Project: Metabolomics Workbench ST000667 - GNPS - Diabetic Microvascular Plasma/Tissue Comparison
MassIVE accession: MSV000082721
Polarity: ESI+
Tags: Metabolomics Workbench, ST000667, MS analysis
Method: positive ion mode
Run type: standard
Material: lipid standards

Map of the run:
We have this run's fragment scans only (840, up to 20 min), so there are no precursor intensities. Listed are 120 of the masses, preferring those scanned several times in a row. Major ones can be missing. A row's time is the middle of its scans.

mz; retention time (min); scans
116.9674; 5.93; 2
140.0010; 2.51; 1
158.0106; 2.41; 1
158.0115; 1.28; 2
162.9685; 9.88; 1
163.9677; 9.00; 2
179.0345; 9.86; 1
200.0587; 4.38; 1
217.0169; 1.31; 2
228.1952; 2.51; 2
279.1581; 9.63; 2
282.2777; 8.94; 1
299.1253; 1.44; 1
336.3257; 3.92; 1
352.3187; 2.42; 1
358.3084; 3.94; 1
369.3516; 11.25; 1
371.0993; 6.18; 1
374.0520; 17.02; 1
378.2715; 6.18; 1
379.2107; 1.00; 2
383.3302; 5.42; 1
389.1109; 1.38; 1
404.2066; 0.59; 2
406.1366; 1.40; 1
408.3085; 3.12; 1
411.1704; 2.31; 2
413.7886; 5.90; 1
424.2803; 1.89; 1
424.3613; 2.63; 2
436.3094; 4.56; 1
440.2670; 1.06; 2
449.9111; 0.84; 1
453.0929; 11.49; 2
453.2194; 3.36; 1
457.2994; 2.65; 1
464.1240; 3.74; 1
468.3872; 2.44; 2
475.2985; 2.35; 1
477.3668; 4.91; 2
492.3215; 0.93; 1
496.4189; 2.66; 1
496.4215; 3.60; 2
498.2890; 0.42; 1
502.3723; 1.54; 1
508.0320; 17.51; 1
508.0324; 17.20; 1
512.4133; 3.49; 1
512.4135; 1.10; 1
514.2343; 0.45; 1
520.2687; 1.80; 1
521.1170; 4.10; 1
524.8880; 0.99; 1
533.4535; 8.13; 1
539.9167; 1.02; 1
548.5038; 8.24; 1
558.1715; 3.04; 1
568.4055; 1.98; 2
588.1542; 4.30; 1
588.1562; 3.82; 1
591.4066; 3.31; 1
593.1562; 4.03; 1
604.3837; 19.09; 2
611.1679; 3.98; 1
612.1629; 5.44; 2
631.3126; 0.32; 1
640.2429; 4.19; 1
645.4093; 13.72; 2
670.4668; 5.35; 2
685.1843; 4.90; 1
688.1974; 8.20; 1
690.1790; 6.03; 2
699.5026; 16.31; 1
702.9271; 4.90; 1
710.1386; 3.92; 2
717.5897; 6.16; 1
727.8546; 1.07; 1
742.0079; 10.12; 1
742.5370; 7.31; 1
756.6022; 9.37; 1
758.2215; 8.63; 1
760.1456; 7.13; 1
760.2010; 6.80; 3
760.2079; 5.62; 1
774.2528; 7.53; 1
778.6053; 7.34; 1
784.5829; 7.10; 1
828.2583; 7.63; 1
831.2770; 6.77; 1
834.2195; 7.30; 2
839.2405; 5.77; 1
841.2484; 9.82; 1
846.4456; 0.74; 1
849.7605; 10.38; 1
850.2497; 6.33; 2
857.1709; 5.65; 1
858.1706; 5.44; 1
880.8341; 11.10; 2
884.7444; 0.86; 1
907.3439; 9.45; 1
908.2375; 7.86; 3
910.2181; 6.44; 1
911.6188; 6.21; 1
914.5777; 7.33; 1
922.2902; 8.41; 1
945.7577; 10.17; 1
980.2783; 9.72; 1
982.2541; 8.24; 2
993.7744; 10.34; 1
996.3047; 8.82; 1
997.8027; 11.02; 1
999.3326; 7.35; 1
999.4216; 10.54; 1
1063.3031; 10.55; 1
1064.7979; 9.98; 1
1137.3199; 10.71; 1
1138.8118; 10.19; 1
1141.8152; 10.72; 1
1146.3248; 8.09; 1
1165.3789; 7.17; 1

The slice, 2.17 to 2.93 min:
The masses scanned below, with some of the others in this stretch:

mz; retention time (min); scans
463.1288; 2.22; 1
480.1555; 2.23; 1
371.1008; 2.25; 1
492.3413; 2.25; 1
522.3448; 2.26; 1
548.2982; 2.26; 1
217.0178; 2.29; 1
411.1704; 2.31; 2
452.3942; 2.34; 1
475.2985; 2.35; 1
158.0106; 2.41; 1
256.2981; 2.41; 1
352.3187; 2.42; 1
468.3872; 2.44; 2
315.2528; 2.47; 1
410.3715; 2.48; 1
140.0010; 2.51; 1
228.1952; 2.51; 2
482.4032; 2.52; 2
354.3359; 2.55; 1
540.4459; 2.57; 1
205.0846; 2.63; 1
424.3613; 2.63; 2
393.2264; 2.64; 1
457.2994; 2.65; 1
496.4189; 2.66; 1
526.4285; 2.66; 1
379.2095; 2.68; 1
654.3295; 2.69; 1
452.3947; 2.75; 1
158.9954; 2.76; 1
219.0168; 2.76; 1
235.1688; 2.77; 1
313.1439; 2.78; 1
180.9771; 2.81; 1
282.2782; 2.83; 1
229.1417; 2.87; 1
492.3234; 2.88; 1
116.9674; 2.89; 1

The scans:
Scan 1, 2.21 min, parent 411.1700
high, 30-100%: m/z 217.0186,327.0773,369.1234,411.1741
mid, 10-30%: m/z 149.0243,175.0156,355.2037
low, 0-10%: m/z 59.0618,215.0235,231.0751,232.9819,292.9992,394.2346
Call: Tentative composition C24H28O4P+. (p = 0.70).
Chance of each structure for C24H27O4P [M+H]+: Bis(2-isopropylphenyl) phenyl phosphate, CC(C)c1ccccc1OP(=O)(Oc1ccccc1)Oc1ccccc1C(C)C, p=18% | phenyl bis(4-propan-2-ylphenyl) phosphate, CC(C)c1ccc(OP(=O)(Oc2ccccc2)Oc2ccc(C(C)C)cc2)cc1, p=4% | [3,4-di(propan-2-yl)phenyl] diphenyl phosphate, CC(C)c1ccc(OP(=O)(Oc2ccccc2)Oc2ccccc2)cc1C(C)C, p=3% | none of these, p=75%
Annotated peaks: 411.1741 C24H28O4P+ (precursor) | 369.1234 C21H22O4P+ (loss of C3H6) | 327.0773 C18H16O4P+ (loss of C6H12) | 175.0156 C6H8O4P+

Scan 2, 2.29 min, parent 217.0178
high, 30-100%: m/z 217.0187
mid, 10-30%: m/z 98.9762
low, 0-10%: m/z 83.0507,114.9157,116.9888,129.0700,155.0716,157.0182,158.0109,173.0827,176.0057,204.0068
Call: Reads as metal adduct ion. (p = 0.62)

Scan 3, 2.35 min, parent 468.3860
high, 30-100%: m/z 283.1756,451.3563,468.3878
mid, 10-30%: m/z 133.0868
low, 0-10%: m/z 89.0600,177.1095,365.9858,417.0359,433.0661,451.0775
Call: Ion C24H54NO7+, likely [M+NH4]+ of C24H50O7; structure open. A better scan would help confirm this. (p = 0.91).
Chance of each structure for C24H50O7 [M+NH4]+: Hexaethylene glycol monododecyl ether, CCCCCCCCCCCCOCCOCCOCCOCCOCCOCCO, p=41% | CCCCCCCCCCC(C)OCCOCCOCCOCCOCCOCCO (in silico), p=4% | CCCCCCCC(CCCC)OCCOCCOCCOCCOCCOCCO, p=3% | none of these, p=52%
Annotated peaks: 468.3878 C24H54NO7+ (precursor) | 283.1756 C12H27O7+ (loss of C12H27N)

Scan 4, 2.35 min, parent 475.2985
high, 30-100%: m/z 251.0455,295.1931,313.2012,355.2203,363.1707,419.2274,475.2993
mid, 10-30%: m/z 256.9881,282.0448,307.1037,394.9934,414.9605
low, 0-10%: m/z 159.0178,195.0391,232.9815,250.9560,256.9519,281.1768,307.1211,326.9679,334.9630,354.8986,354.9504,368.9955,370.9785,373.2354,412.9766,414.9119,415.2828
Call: Tentative composition C28H44O4P+. The call may need more than this one scan.

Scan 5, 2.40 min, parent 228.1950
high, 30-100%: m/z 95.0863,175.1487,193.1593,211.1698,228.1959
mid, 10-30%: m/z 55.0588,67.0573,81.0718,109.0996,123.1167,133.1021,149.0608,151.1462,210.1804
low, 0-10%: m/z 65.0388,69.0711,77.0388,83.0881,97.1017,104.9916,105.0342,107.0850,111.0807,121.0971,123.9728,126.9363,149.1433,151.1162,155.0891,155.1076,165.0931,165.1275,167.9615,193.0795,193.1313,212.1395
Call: Composition C13H26NO2+; not identified further. A better scan would help confirm this. (p = 0.98).
Annotated peaks: 228.1959 C13H26NO2+ (precursor) | 211.1698 C13H23O2+ (loss of NH3) | 193.1593 C13H21O+ (loss of H2O + NH3) | 175.1487 C13H19+ (loss of 2 H2O + NH3) | 165.1275 C11H17O+ | 155.1076 C9H15O2+ (loss of C4H11N) | 133.1021 C10H13+ | 123.1167 C9H15+ (loss of C4H11NO2) | 111.0807 C7H11O+ (loss of C6H15NO) | 107.0850 C8H11+ | 97.1017 C7H13+ (loss of C6H13NO2) | 95.0863 C7H11+ (loss of C6H15NO2) | 77.0388 C6H5+ | 69.0711 C5H9+ (loss of C8H17NO2) | 65.0388 C5H5+

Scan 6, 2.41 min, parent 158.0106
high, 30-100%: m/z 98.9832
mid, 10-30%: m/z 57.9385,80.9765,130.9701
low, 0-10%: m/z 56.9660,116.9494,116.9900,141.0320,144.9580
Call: Reads as inorganic or metal-containing ion. A better scan would help confirm this. (p = 0.67)

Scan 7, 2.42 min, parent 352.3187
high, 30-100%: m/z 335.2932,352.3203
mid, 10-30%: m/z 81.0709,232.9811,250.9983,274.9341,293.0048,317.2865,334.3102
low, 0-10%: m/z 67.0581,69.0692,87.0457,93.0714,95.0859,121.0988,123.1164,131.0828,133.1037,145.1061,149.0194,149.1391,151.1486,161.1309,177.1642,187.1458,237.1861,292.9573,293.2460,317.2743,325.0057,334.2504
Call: Tentative composition C22H42NO2+. (p = 0.72).
Annotated peaks: 352.3203 C22H42NO2+ (precursor) | 335.2932 C22H39O2+ (loss of NH3) | 334.3102 C22H40NO+ (loss of H2O) | 317.2865 C22H37O+ (loss of H2O + NH3) | 293.2460 C19H33O2+ (loss of C3H9N) | 237.1861 C15H25O2+ (loss of C7H17N) | 177.1642 C13H21+ (loss of C9H21NO2) | 151.1486 C11H19+ | 123.1164 C9H15+ | 95.0859 C7H11+ | 81.0709 C6H9+ | 69.0692 C5H9+

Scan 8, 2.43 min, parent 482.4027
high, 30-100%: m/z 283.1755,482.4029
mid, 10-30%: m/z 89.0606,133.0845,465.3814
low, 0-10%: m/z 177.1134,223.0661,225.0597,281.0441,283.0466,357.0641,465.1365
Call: Ion C25H56NO7+, likely [M+NH4]+ of C25H52O7; structure open. A better scan would help confirm this. (p = 0.87).
Chance of each structure for C25H52O7 [M+NH4]+: CCCCCCCCCCCCCOCCOCCOCCOCCOCCOCCO, p=40% | CC(C)CCCCCCCCCCOCCOCCOCCOCCOCCOCCO, p=3% | none of these, p=57%
Annotated peaks: 482.4029 C25H56NO7+ (precursor) | 465.3814 C25H53O7+ (loss of NH3) | 283.1755 C12H27O7+ (loss of C13H29N)

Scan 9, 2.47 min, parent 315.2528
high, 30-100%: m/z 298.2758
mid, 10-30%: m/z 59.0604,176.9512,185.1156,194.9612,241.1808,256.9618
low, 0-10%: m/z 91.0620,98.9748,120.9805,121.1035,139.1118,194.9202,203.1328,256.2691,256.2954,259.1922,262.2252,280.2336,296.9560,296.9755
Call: Tentative composition C18H35O4+.

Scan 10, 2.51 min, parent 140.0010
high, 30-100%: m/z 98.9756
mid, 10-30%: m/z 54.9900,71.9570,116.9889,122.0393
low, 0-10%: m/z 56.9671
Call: Reads as inorganic or metal-containing ion. (p = 0.80)

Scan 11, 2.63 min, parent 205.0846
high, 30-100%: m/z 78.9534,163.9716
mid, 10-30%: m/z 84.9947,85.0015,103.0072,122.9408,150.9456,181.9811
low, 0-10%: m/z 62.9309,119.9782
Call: Reads as inorganic or metal-containing ion. (p = 0.80)

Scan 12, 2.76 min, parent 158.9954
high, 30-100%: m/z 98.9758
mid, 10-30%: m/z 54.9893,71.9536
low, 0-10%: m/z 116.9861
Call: Reads as inorganic or metal-containing ion. (p = 0.80)

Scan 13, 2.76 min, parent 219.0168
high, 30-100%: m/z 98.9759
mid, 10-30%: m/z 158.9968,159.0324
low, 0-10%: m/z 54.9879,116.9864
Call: Probably not a sample metabolite as such: calcium adduct ion, CaC4H9N3O5+. (p = 0.62)

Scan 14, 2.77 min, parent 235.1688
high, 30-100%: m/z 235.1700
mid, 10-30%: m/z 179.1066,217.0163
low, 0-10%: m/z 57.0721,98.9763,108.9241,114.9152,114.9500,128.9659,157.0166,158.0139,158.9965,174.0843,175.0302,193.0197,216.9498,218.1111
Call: Tentatively 3,5-Ditert-butyl-4-hydroxybenzaldehyde, CC(C)(C)c1cc(C=O)cc(C(C)(C)C)c1O or a related isomer (C15H22O2, [M+H]+).

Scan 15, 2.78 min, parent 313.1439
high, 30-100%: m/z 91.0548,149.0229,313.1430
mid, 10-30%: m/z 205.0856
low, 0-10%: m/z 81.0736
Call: [M+H]+ of C19H20O4; probably Benzyl butyl phthalate, CCCCOC(=O)c1ccccc1C(=O)OCc1ccccc1 or a near isomer. A better scan would help confirm this. (p = 0.83).
Annotated peaks: 313.1430 C19H21O4+ (precursor) | 205.0856 C12H13O3+ (loss of C7H8O) | 149.0229 C8H5O3+ (loss of C11H16O) | 91.0548 C7H7+

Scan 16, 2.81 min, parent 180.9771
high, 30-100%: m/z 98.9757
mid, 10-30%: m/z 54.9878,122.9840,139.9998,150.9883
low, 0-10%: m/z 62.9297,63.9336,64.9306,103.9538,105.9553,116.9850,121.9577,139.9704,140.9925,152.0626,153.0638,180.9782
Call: Reads as inorganic or metal-containing ion. (p = 0.80)

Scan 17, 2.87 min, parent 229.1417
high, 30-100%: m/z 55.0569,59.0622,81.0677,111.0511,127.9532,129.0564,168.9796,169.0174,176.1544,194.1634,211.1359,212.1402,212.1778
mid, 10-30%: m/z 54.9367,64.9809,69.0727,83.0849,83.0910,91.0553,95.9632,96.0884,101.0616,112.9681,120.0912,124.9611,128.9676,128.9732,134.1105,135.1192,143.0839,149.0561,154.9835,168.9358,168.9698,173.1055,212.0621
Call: Losses from the precursor: C6H10O4 to 83.0849. Fragments with one fitting formula: 83.0849 C6H11+.

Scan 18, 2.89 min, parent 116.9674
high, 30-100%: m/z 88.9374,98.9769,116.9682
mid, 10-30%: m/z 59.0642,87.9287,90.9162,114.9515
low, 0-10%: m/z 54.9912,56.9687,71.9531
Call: Reads as inorganic or metal-containing ion. (p = 0.80)

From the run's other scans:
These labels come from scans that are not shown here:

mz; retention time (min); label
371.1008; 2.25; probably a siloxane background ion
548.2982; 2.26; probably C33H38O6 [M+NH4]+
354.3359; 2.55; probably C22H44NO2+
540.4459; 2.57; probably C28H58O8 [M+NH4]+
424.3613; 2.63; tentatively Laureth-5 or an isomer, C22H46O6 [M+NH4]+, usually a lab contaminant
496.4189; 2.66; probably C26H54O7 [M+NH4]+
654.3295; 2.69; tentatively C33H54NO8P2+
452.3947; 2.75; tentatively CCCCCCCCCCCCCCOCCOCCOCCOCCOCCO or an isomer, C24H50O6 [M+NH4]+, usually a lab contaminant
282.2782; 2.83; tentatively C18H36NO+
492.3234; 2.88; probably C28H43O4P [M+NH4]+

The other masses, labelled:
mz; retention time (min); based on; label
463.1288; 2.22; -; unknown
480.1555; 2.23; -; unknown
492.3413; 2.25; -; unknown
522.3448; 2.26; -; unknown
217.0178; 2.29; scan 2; probably a metal adduct ion
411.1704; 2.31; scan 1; tentatively C24H28O4P+
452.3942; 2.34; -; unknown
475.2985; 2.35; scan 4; tentatively C28H44O4P+
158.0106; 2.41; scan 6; probably an inorganic or metal-containing ion
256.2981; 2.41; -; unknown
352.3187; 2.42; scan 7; tentatively C22H42NO2+
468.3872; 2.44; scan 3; probably C24H50O7 [M+NH4]+
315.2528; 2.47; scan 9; tentatively C18H35O4+
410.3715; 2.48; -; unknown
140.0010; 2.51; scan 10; probably an inorganic or metal-containing ion
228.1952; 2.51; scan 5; probably C13H26NO2+
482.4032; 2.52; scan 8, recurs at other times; probably C25H52O7 [M+NH4]+ (perhaps background, or a peak's tail)
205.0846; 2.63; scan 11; probably an inorganic or metal-containing ion
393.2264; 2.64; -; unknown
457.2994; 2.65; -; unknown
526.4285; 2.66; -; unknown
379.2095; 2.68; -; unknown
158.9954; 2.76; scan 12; probably an inorganic or metal-containing ion
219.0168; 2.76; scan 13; probably a calcium adduct ion
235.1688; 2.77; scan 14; tentatively 3,5-Ditert-butyl-4-hydroxybenzaldehyde or an isomer, C15H22O2 [M+H]+, usually a lab contaminant
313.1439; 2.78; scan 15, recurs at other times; likely Benzyl butyl phthalate or an isomer, C19H20O4 [M+H]+, usually a lab contaminant (perhaps background, or a peak's tail)
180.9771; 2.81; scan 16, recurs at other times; probably an inorganic or metal-containing ion (perhaps background, or a peak's tail)
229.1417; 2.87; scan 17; unknown
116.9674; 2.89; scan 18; probably an inorganic or metal-containing ion